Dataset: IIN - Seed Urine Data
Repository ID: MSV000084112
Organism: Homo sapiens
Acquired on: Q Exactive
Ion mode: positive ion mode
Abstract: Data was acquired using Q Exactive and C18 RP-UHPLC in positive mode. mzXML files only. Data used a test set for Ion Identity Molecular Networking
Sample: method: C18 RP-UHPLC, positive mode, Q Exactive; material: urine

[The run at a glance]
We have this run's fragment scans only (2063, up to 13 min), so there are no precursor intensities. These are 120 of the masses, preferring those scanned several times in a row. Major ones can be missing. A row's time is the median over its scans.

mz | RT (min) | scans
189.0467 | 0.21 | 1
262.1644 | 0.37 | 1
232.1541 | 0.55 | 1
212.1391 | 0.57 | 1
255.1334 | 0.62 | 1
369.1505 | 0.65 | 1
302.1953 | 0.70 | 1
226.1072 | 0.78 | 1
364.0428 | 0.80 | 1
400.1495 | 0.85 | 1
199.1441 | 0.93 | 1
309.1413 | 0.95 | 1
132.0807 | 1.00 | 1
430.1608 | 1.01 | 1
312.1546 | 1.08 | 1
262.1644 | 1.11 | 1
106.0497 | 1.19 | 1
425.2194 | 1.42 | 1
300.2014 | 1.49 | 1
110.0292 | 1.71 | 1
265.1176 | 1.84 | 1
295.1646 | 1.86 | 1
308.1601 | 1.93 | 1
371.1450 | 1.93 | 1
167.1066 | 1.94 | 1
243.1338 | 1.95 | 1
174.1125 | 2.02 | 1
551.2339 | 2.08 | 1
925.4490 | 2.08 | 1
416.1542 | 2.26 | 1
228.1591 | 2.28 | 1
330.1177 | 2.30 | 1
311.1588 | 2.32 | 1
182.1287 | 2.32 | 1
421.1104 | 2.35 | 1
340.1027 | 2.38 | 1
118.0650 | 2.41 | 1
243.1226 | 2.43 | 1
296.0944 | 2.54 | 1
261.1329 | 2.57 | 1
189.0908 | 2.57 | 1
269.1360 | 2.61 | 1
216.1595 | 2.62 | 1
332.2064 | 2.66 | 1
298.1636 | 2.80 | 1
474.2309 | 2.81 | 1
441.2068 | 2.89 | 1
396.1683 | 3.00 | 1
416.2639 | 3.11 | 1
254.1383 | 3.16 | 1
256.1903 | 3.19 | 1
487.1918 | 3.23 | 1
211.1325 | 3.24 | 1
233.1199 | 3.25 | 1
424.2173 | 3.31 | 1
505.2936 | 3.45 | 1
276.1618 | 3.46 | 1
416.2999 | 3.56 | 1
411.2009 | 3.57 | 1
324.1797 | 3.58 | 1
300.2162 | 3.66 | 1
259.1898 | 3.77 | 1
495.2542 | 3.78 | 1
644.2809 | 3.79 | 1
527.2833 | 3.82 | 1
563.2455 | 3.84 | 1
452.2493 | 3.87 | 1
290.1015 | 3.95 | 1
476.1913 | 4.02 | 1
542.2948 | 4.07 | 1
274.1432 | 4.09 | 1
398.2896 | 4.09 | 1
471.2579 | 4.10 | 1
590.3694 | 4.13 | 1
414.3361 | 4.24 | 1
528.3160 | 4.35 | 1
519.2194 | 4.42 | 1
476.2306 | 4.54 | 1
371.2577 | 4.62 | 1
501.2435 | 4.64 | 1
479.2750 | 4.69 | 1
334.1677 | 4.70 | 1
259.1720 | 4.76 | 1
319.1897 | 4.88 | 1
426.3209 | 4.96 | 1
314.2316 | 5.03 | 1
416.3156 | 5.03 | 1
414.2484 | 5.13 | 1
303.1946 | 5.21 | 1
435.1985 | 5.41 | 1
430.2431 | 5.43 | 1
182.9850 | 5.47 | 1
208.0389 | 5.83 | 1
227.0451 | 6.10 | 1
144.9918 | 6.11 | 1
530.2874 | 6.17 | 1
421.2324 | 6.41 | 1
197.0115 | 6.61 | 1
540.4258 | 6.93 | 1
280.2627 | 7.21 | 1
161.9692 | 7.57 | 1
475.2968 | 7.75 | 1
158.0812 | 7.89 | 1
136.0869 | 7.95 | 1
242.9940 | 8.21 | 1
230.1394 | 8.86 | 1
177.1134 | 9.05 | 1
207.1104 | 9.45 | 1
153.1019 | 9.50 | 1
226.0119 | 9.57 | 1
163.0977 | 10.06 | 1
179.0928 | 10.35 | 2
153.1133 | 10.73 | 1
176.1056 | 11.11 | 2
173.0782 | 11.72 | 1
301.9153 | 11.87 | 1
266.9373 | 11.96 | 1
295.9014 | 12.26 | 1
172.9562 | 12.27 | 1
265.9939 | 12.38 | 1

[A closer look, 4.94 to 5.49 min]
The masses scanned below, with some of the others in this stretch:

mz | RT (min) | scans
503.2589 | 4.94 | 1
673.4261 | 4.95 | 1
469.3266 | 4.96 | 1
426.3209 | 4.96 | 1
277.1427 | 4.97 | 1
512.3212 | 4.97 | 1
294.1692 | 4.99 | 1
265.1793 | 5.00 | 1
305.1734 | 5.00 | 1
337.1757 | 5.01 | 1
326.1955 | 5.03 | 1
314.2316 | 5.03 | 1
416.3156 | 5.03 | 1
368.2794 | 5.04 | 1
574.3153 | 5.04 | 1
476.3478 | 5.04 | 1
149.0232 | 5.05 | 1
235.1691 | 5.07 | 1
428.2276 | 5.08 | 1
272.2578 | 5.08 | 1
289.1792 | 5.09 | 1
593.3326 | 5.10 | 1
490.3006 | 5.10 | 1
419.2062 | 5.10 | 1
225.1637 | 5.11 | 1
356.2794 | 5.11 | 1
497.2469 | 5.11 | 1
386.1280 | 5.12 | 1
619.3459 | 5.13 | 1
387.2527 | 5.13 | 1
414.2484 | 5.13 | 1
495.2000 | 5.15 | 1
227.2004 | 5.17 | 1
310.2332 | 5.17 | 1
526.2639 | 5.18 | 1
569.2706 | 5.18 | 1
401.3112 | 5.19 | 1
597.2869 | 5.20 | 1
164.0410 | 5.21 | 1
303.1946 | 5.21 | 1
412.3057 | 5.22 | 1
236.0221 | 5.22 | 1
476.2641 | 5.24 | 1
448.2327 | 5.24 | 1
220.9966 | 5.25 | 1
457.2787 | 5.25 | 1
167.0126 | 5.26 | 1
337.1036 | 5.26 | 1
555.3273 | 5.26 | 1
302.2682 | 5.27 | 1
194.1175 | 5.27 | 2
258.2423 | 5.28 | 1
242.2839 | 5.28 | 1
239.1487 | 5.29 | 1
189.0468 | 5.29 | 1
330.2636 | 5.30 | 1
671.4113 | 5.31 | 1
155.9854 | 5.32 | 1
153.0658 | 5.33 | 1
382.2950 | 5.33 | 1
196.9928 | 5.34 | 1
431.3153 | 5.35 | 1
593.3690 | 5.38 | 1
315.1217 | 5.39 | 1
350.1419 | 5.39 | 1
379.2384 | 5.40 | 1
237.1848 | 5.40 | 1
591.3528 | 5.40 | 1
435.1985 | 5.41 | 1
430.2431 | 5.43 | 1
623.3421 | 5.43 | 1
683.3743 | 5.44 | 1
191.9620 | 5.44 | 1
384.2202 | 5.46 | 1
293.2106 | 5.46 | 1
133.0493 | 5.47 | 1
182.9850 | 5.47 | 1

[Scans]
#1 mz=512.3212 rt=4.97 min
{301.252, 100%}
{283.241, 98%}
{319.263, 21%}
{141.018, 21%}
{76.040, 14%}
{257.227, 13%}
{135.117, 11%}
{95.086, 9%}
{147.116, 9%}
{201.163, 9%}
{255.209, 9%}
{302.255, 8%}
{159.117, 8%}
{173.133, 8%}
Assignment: Ion C27H46NO8+, likely [M+NH4]+ of C27H42O8; structure open. Estimated probability 0.97. Likely class: Steroids and steroid derivatives.
Possible structures for C27H42O8 [M+NH4]+ (probability):
0.19 CC(=O)C1CCC2C3CCC4CC(OC5OC(C(=O)O)C(O)C(O)C5O)CCC4(C)C3CCC12C (in silico)
0.81 not listed
Fragment ions:
319.263: C21H35O2+ (loss of C6H11NO6)
301.252: C21H33O+
283.241: C21H31+
257.227: C19H29+
201.163: C15H21+
173.133: C13H17+
159.117: C12H15+
147.116: C11H15+
141.018: C6H5O4+
135.117: C10H15+
95.086: C7H11+

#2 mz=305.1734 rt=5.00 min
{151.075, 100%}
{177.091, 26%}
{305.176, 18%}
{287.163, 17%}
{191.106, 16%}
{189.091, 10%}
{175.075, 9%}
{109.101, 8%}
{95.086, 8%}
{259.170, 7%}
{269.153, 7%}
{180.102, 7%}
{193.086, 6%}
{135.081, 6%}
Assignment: Ion formula C18H25O4+; adduct and structure open. Estimated probability 1.00. Likely class: Benzopyrans.
Fragment ions:
305.176: C18H25O4+ (precursor)
287.163: C18H23O3+ (loss of H2O)
269.153: C18H21O2+ (loss of 2 H2O)
259.170: C17H23O2+ (loss of CH2O2)
193.086: C11H13O3+ (loss of C7H12O)
191.106: C12H15O2+ (loss of C6H10O2)
189.091: C12H13O2+ (loss of C6H12O2)
177.091: C11H13O2+ (loss of C7H12O2)
175.075: C11H11O2+ (loss of C7H14O2)
151.075: C9H11O2+ (loss of C9H14O2)
135.081: C9H11O+ (loss of C9H14O3)
109.101: C8H13+ (loss of C10H12O4)
95.086: C7H11+

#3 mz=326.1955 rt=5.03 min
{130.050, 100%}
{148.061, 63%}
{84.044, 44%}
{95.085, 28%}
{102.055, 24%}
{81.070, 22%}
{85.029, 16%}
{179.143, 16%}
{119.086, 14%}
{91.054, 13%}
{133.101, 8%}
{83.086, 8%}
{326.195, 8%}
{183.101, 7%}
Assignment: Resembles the [M+H]+ spectrum of FA 11:1 amide of glutamic acid (m/z 314.1962); the precursor differs by +C. So [M+H]+ of C17H27NO5. The formula is firmer than the structure.
Fragment ions:
326.195: C17H28NO5+ (precursor)
179.143: C12H19O+ (loss of C5H9NO4)
148.061: C5H10NO4+ (loss of C12H18O)
133.101: C10H13+ (loss of C7H15NO5)
130.050: C5H8NO3+ (loss of C12H20O2)
119.086: C9H11+
102.055: C4H8NO2+
95.085: C7H11+
85.029: C4H5O2+
84.044: C4H6NO+
83.086: C6H11+
81.070: C6H9+

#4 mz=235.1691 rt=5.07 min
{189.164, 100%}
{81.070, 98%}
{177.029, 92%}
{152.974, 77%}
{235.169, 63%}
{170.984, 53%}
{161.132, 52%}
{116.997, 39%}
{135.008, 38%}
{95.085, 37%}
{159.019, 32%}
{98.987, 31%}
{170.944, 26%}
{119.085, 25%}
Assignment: Ion formula C15H23O2+; adduct and structure open. Estimated probability 1.00.
Fragment ions:
235.169: C15H23O2+ (precursor)
189.164: C14H21+ (loss of CH2O2)
161.132: C12H17+ (loss of C3H6O2)
119.085: C9H11+ (loss of C6H12O2)
95.085: C7H11+ (loss of C8H12O2)
81.070: C6H9+ (loss of C9H14O2)

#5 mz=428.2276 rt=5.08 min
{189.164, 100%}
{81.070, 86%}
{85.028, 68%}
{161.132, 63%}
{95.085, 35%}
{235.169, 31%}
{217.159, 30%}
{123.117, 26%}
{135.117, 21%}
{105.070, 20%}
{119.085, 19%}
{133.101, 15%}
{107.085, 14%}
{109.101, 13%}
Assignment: Ion C21H34NO8+, likely [M+NH4]+ of C21H30O8; structure open. Estimated probability 0.92.
Fragment ions:
235.169: C15H23O2+ (loss of C6H11NO6)
217.159: C15H21O+
189.164: C14H21+
161.132: C12H17+
135.117: C10H15+
133.101: C10H13+
123.117: C9H15+
119.085: C9H11+
109.101: C8H13+
107.085: C8H11+
105.070: C8H9+
95.085: C7H11+
85.028: C4H5O2+
81.070: C6H9+

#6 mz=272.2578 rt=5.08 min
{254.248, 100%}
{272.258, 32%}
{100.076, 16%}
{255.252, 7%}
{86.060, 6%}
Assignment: Ion C16H34NO2+, likely [M+H]+ of C16H33NO2; structure open. Estimated probability 0.81.
Possible structures for C16H33NO2 [M+H]+ (probability):
0.11 CCCCCCCCCCCCN1CCOC(O)C1 (in silico)
0.89 not listed
Fragment ions:
272.258: C16H34NO2+ (precursor)
254.248: C16H32NO+ (loss of H2O)
100.076: C5H10NO+ (loss of C11H24O)
86.060: C4H8NO+ (loss of C12H26O)

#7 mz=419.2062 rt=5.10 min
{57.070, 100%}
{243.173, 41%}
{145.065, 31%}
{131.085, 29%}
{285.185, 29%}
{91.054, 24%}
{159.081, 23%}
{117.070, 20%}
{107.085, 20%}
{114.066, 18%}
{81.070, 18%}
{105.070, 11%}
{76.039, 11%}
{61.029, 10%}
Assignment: Ion formula C23H31O7+; adduct and structure open. Estimated probability 0.95.
Fragment ions:
285.185: C19H25O2+ (loss of C4H6O5)
243.173: C17H23O+ (loss of C6H8O6)
159.081: C11H11O+
145.065: C10H9O+
131.085: C10H11+
117.070: C9H9+
107.085: C8H11+
105.070: C8H9+
91.054: C7H7+
81.070: C6H9+
61.029: C2H5O2+
57.070: C4H9+

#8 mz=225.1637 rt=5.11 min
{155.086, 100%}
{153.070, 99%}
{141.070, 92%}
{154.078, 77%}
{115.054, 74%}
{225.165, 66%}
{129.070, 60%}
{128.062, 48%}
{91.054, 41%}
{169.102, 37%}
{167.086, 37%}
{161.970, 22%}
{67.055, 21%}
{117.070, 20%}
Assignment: Ion formula C17H21+; adduct and structure open. Estimated probability 1.00.
Fragment ions:
225.165: C17H21+ (precursor)
169.102: C13H13+ (loss of C4H8)
167.086: C13H11+ (loss of C4H10)
155.086: C12H11+ (loss of C5H10)
154.078: C12H10+•
153.070: C12H9+ (loss of C5H12)
141.070: C11H9+ (loss of C6H12)
129.070: C10H9+ (loss of C7H12)
128.062: C10H8+•
117.070: C9H9+ (loss of C8H12)
115.054: C9H7+ (loss of C8H14)
91.054: C7H7+ (loss of C10H14)
67.055: C5H7+ (loss of C12H14)

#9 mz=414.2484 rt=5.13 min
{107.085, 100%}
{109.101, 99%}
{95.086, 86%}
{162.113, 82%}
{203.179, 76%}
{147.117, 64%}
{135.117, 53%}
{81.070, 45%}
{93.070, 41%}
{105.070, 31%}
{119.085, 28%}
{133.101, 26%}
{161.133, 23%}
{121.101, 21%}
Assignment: Ion formula C21H36NO7+; adduct and structure open. Estimated probability 0.97.
Fragment ions:
203.179: C15H23+
162.113: C7H16NO3+
161.133: C12H17+
147.117: C11H15+
135.117: C10H15+
133.101: C10H13+
121.101: C9H13+
119.085: C9H11+
109.101: C8H13+
107.085: C8H11+
105.070: C8H9+
95.086: C7H11+
93.070: C7H9+
81.070: C6H9+

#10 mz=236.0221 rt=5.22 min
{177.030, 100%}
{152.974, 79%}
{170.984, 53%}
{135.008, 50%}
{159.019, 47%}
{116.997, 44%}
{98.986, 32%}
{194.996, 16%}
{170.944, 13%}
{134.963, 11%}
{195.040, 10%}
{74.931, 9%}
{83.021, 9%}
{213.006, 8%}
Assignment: Reads as calcium adduct ion (CaC7H8N4O3+). Estimated probability 0.57.

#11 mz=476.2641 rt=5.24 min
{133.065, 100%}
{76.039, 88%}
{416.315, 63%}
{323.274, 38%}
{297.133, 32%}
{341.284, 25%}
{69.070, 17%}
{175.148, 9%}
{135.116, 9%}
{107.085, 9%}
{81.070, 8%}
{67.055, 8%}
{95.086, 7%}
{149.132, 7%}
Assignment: Fragments with one fitting formula: 149.132 C11H17+, 135.116 C10H15+, 107.085 C8H11+, 95.086 C7H11+, 81.070 C6H9+, 76.039 C2H6NO2+, 69.070 C5H9+, 67.055 C5H7+.

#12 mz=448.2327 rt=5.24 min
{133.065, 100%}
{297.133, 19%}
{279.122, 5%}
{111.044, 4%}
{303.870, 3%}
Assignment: Ion C24H34NO7+, likely [M+NH4]+ of C24H30O7; structure open. Estimated probability 0.88. Likely class: Benzene and substituted derivatives.
Fragment ions:
297.133: C15H21O6+ (loss of C9H13NO)
279.122: C15H19O5+ (loss of C9H15NO2)
133.065: C9H9O+

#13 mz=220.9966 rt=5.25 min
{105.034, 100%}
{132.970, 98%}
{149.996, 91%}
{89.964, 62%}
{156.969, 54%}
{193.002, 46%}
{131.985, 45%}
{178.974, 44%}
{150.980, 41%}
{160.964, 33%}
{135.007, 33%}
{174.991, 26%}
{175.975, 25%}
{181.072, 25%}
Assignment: Reads as iron adduct ion (FeC3H9N4O4+). A better scan would help confirm this. Estimated probability 0.82.

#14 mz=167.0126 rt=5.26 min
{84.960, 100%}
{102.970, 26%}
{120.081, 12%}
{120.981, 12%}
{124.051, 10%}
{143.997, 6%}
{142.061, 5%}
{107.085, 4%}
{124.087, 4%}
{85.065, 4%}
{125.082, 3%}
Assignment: Reads as inorganic or metal-containing ion. A better scan would help confirm this. Estimated probability 0.78.

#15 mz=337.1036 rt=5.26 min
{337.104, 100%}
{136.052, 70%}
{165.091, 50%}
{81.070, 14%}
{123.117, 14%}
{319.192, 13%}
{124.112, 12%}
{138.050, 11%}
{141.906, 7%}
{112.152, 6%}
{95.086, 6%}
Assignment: Likely Diethylene glycol dibenzoate, O=C(OCCOCCOC(=O)c1ccccc1)c1ccccc1 (C18H18O5, [M+Na]+). Another ion of the same compound would help confirm this. Estimated probability 0.73.
Fragment ions:
337.104: C18H18NaO5+ (precursor)
165.091: C10H13O2+ (loss of C8H5NaO3)
136.052: C8H8O2+•
95.086: C7H11+
81.070: C6H9+

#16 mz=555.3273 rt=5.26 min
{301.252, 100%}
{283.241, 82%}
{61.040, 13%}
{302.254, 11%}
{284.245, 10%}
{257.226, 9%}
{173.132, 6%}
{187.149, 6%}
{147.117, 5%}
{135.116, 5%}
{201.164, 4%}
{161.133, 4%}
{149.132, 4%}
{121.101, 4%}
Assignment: Ion C28H47N2O9+, likely [M+NH4]+ of C28H43NO9; structure open. Estimated probability 0.73.
Possible structures for C28H43NO9 [M+NH4]+ (probability):
0.13 CC(=O)C1CCC2C3CCC4CC(OC(=O)NC5OC(C(=O)O)C(O)C(O)C5O)CCC4(C)C3CCC12C (in silico)
0.87 not listed
Fragment ions:
301.252: C21H33O+
283.241: C21H31+
257.226: C19H29+
201.164: C15H21+
187.149: C14H19+
173.132: C13H17+
161.133: C12H17+
147.117: C11H15+
135.116: C10H15+

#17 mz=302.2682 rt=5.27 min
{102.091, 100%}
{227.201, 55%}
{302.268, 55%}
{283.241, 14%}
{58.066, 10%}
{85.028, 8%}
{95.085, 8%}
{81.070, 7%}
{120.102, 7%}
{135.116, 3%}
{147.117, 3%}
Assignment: Ion formula C17H36NO3+; adduct and structure open. Estimated probability 0.94. Likely class: Fatty Acyls.
Possible structures for C17H35NO3 [M+H]+ (probability):
0.08 2-[2-hydroxyethyl(methyl)amino]ethyl dodecanoate, CCCCCCCCCCCC(=O)OCCN(C)CCO
0.03 N-(2-hydroxyethyl)-N-(2-hydroxypropyl)dodecanamide, CCCCCCCCCCCC(=O)N(CCO)CC(C)O
0.89 not listed
Fragment ions:
302.268: C17H36NO3+ (precursor)
227.201: C14H27O2+ (loss of C3H9NO)
120.102: C5H14NO2+ (loss of C12H22O)
102.091: C5H12NO+
95.085: C7H11+
85.028: C4H5O2+
81.070: C6H9+
58.066: C3H8N+

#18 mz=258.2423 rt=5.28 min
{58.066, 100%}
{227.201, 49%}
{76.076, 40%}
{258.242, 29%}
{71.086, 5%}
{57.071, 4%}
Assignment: Ion C15H32NO2+, likely [M+H]+ of C15H31NO2; structure open. Estimated probability 0.94. Likely class: Fatty Acyls.
Fragment ions:
258.242: C15H32NO2+ (precursor)
227.201: C14H27O2+ (loss of CH5N)
76.076: C3H10NO+ (loss of C12H22O)
71.086: C5H11+ (loss of C10H21NO2)
58.066: C3H8N+
57.071: C4H9+

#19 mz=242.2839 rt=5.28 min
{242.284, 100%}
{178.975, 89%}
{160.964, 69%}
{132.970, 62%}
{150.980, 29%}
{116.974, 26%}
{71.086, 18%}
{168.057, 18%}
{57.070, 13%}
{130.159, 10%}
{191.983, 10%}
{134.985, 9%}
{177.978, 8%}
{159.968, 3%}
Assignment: Ion formula C16H36N+; adduct and structure open. Much of the strong signal is not assigned to this ion.

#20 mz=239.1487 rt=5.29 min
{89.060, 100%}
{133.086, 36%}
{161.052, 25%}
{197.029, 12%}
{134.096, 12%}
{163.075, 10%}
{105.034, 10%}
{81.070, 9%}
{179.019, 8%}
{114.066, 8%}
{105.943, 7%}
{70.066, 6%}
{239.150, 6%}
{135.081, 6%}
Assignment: [M+H]+ of C10H22O6; best candidate, uncertain: pentaethylene glycol, OCCOCCOCCOCCOCCO. Estimated probability 0.58.
Possible structures for C10H22O6 [M+H]+ (probability):
0.58 pentaethylene glycol, OCCOCCOCCOCCOCCO
0.42 not listed
Fragment ions:
239.150: C10H23O6+ (precursor)
135.081: C9H11O+
133.086: C6H13O3+ (loss of C4H10O3)
105.034: C7H5O+
89.060: C4H9O2+ (loss of C6H14O4)
81.070: C6H9+

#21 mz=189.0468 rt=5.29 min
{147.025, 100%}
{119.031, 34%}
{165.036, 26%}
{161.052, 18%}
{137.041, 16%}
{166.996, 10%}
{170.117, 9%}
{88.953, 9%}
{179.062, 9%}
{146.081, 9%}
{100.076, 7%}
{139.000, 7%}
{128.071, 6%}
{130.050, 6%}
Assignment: Precursor loses CO to 161.052. Fragments with one fitting formula: 130.050 C5H8NO3+, 128.071 C6H10NO2+.

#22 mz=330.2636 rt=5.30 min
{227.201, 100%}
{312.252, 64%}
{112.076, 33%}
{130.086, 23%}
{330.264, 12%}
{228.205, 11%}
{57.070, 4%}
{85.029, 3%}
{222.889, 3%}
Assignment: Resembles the [M+H]+ spectrum of Lauryl diethanolamide (CCCCCCCCCCCC(=O)N(CCO)CCO, m/z 288.2533); the precursor differs by +C2H2O. So [M+H]+ of C18H35NO4. The link is tentative.
Fragment ions:
330.264: C18H36NO4+ (precursor)
312.252: C18H34NO3+ (loss of H2O)
227.201: C14H27O2+ (loss of C4H9NO2)
130.086: C6H12NO2+
112.076: C6H10NO+
57.070: C4H9+

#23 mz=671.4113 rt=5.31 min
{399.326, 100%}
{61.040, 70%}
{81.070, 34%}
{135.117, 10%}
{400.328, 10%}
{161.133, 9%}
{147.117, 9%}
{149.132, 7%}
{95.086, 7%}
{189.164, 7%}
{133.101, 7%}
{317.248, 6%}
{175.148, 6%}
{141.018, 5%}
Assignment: Fragments with one fitting formula: 161.133 C12H17+, 149.132 C11H17+, 147.117 C11H15+, 135.117 C10H15+, 133.101 C10H13+, 95.086 C7H11+, 81.070 C6H9+. Formula candidates: C34H59N2O11+ 0.14.

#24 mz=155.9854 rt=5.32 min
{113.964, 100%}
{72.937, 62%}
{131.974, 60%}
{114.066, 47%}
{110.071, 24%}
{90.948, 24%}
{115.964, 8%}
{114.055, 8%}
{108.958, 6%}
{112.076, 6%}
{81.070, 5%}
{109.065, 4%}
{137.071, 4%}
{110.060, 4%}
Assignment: Reads as iron adduct ion (FeC3H6N3O+). Estimated probability 0.97.

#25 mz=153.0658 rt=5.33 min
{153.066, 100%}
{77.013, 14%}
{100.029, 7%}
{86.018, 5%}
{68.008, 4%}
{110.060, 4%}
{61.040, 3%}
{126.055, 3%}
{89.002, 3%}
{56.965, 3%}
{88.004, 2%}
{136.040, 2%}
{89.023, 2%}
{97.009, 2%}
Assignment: Likely N1-Methyl-2-pyridone-5-carboxamide, Cn1cc(C(N)=O)ccc1=O (C7H8N2O2, [M+H]+). Estimated probability 0.85.
Possible structures for C7H8N2O2 [M+H]+ (probability):
0.85 N1-Methyl-2-pyridone-5-carboxamide, Cn1cc(C(N)=O)ccc1=O
0.15 not listed
Fragment ions:
153.066: C7H9N2O2+ (precursor)
136.040: C7H6NO2+ (loss of NH3)
126.055: C6H8NO2+ (loss of HCN)
110.060: C6H8NO+ (loss of HNCO)
77.013: C4HN2+ (loss of C3H8O2)

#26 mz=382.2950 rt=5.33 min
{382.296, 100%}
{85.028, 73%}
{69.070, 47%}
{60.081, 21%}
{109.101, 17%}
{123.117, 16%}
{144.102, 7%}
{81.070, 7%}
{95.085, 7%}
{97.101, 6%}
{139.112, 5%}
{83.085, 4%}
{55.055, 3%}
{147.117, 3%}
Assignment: Ion formula C22H40NO4+; adduct and structure open. Estimated probability 1.00.
Fragment ions:
382.296: C22H40NO4+ (precursor)
144.102: C7H14NO2+
139.112: C9H15O+
123.117: C9H15+
109.101: C8H13+
97.101: C7H13+
95.085: C7H11+
85.028: C4H5O2+
83.085: C6H11+
81.070: C6H9+
69.070: C5H9+
60.081: C3H10N+
55.055: C4H7+

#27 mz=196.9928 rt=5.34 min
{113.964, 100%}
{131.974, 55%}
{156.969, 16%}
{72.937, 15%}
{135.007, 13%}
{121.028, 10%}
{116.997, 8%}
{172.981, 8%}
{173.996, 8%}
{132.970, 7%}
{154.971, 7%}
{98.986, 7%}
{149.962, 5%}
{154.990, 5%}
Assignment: Reads as inorganic or metal-containing ion. Estimated probability 0.80.

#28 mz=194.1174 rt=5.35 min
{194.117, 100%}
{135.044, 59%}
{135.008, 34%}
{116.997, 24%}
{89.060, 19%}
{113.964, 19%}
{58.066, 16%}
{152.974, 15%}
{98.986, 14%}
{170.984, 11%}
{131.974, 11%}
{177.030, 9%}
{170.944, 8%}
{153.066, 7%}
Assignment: Ion C11H16NO2+, likely [M+H]+ of C11H15NO2; structure open.

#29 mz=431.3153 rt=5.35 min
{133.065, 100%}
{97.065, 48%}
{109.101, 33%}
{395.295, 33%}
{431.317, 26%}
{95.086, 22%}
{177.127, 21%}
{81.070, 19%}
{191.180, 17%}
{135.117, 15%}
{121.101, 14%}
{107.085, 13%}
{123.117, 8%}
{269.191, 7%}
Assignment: Ion formula C27H43O4+; adduct and structure open. Estimated probability 0.93.
Fragment ions:
431.317: C27H43O4+ (precursor)
395.295: C27H39O2+ (loss of 2 H2O)
269.191: C19H25O+ (loss of C8H18O3)
191.180: C14H23+
177.127: C12H17O+
135.117: C10H15+
133.065: C9H9O+
123.117: C9H15+
121.101: C9H13+
109.101: C8H13+
107.085: C8H11+
97.065: C6H9O+
95.086: C7H11+
81.070: C6H9+

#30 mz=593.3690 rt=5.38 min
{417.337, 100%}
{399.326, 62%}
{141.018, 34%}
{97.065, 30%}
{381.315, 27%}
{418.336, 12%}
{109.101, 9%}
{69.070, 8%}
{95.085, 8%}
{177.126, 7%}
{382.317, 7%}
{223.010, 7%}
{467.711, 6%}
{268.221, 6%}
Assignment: Ion C33H53O9+, likely [M+H]+ of C33H52O9; structure open. Estimated probability 0.94. Likely class: Steroids and steroid derivatives.
Fragment ions:
417.337: C27H45O3+ (loss of C6H8O6)
399.326: C27H43O2+ (loss of C6H10O7)
381.315: C27H41O+
177.126: C12H17O+
141.018: C6H5O4+
109.101: C8H13+
97.065: C6H9O+
95.085: C7H11+
69.070: C5H9+

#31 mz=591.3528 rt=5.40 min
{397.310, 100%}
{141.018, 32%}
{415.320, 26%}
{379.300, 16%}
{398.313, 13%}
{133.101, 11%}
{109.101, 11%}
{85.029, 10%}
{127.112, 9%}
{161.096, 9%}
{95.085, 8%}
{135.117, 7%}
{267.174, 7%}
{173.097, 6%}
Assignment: Ion C33H51O9+, likely [M+H]+ of C33H50O9; structure open. Estimated probability 0.78. Likely class: Steroids and steroid derivatives.
Fragment ions:
415.320: C27H43O3+ (loss of C6H8O6)
397.310: C27H41O2+ (loss of C6H10O7)
379.300: C27H39O+
267.174: C19H23O+
173.097: C12H13O+
161.096: C11H13O+
141.018: C6H5O4+
135.117: C10H15+
133.101: C10H13+
127.112: C8H15O+
109.101: C8H13+
95.085: C7H11+
85.029: C4H5O2+

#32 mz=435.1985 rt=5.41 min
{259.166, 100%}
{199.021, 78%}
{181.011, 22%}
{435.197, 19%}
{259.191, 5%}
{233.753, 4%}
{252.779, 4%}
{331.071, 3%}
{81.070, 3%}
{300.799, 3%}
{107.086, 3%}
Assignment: Ion C21H32NaO8+, likely [M+Na]+ of C21H32O8; structure open. Estimated probability 0.97.
Fragment ions:
435.197: C21H32NaO8+ (precursor)
259.166: C15H24NaO2+ (loss of C6H8O6)
199.021: C6H8NaO6+
181.011: C6H6NaO5+

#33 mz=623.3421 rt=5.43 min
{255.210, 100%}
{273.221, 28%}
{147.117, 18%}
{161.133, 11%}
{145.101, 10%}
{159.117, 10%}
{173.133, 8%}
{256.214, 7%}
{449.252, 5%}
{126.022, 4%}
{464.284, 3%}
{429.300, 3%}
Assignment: Ion C33H51O11+, likely [M+H]+ of C33H50O11; structure open. Estimated probability 0.94. Likely class: Steroids and steroid derivatives.
Possible structures for C33H50O11 [M+H]+ (probability):
0.14 CC1C2C(CC3C4CCC5CC(OC6OC(C(=O)O)C(O)C(O)C6O)CCC5(C)C4CCC32C)OC12CCC(C(=O)O)CO2 (in silico)
0.86 not listed
Fragment ions:
449.252: C25H37O7+ (loss of C8H14O4)
273.221: C19H29O+
255.210: C19H27+
173.133: C13H17+
161.133: C12H17+
159.117: C12H15+
147.117: C11H15+
145.101: C11H13+

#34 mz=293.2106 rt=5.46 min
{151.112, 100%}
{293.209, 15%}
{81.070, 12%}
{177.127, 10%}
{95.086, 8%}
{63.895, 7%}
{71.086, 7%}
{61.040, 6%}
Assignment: Ion formula C18H29O3+; adduct and structure open. Estimated probability 1.00.
Fragment ions:
293.209: C18H29O3+ (precursor)
177.127: C12H17O+ (loss of C6H12O2)
151.112: C10H15O+ (loss of C8H14O2)
95.086: C7H11+ (loss of C11H18O3)
81.070: C6H9+
71.086: C5H11+

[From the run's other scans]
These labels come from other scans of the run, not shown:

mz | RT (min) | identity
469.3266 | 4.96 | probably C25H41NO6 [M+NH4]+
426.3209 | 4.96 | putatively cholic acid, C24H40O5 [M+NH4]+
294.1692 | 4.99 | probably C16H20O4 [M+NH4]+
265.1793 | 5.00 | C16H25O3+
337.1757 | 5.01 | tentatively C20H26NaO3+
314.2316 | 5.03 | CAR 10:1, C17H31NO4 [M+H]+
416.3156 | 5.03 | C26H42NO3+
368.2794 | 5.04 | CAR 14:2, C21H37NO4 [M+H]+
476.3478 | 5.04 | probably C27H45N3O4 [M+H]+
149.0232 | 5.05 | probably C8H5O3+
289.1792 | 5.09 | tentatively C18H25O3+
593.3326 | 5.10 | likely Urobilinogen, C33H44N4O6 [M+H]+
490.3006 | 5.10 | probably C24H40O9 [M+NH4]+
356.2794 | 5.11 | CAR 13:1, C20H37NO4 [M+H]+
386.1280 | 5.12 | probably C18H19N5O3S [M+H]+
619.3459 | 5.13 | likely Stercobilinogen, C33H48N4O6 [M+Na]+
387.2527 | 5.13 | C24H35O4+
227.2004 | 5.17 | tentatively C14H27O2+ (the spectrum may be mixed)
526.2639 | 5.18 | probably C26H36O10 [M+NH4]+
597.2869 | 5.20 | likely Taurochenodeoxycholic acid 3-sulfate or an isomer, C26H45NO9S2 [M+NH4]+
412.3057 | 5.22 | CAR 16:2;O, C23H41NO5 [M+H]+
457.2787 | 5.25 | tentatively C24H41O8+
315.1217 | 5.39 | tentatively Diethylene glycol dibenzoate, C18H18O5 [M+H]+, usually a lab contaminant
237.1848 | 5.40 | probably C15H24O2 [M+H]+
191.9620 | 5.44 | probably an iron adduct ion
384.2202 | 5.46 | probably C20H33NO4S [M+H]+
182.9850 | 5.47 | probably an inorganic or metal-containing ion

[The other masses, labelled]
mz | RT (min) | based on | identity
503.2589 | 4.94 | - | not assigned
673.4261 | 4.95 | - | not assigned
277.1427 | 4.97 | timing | probably [M+H]+ of the molecule that gives 294.1692 (C16H20O4)
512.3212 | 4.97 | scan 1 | probably C27H42O8 [M+NH4]+
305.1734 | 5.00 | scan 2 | C18H25O4+
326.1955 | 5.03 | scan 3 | probably C17H27NO5 [M+H]+
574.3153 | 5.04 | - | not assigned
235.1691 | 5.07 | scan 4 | C15H23O2+
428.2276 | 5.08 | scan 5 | probably C21H30O8 [M+NH4]+
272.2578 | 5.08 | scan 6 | probably C16H33NO2 [M+H]+
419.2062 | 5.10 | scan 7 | C23H31O7+
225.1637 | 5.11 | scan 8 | C17H21+
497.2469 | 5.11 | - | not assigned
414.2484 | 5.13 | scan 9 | C21H36NO7+
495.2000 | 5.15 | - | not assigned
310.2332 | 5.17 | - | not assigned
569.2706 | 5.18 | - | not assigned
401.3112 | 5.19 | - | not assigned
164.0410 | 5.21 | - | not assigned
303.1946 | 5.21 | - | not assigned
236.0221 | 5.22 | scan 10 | probably a calcium adduct ion
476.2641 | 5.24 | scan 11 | not assigned
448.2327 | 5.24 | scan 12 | probably C24H30O7 [M+NH4]+
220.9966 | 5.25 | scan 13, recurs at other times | probably an iron adduct ion (perhaps background, or a peak's tail)
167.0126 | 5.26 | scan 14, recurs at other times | probably an inorganic or metal-containing ion (perhaps background, or a peak's tail)
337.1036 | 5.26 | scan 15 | likely Diethylene glycol dibenzoate, C18H18O5 [M+Na]+, usually a lab contaminant
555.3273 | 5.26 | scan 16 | probably C28H43NO9 [M+NH4]+
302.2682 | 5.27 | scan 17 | C17H36NO3+
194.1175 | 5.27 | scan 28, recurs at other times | probably C11H15NO2 [M+H]+ (perhaps background, or a peak's tail)
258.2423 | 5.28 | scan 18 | probably C15H31NO2 [M+H]+
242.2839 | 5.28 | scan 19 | probably C16H36N+ (the spectrum may be mixed)
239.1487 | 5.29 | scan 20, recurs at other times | tentatively pentaethylene glycol, C10H22O6 [M+H]+, usually a lab contaminant (perhaps background, or a peak's tail)
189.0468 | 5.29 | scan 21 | not assigned
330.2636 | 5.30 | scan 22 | probably C18H35NO4 [M+H]+
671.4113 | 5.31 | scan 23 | not assigned
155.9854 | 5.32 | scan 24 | probably an iron adduct ion
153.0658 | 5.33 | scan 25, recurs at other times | likely N1-Methyl-2-pyridone-5-carboxamide, C7H8N2O2 [M+H]+ (perhaps background, or a peak's tail)
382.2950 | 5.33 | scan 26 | C22H40NO4+
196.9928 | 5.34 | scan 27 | probably an inorganic or metal-containing ion
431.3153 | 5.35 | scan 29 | C27H43O4+
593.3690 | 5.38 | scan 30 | probably C33H52O9 [M+H]+
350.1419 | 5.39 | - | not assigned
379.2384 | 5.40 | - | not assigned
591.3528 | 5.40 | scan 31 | probably C33H50O9 [M+H]+
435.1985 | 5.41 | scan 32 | probably C21H32O8 [M+Na]+
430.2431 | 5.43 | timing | probably [M+NH4]+ of the molecule that gives 435.1985 (C21H32O8)
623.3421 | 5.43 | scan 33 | probably C33H50O11 [M+H]+
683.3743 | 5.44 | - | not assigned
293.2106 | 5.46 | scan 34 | C18H29O3+
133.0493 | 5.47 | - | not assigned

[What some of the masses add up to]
- At 4.99 min, 2 masses probably come from one molecule, C16H20O4: 294.1692 [M+NH4]+ and 277.1427 [M+H]+.
- At 5.41 min, 2 masses probably come from one molecule, C21H32O8: 435.1985 [M+Na]+ and 430.2431 [M+NH4]+.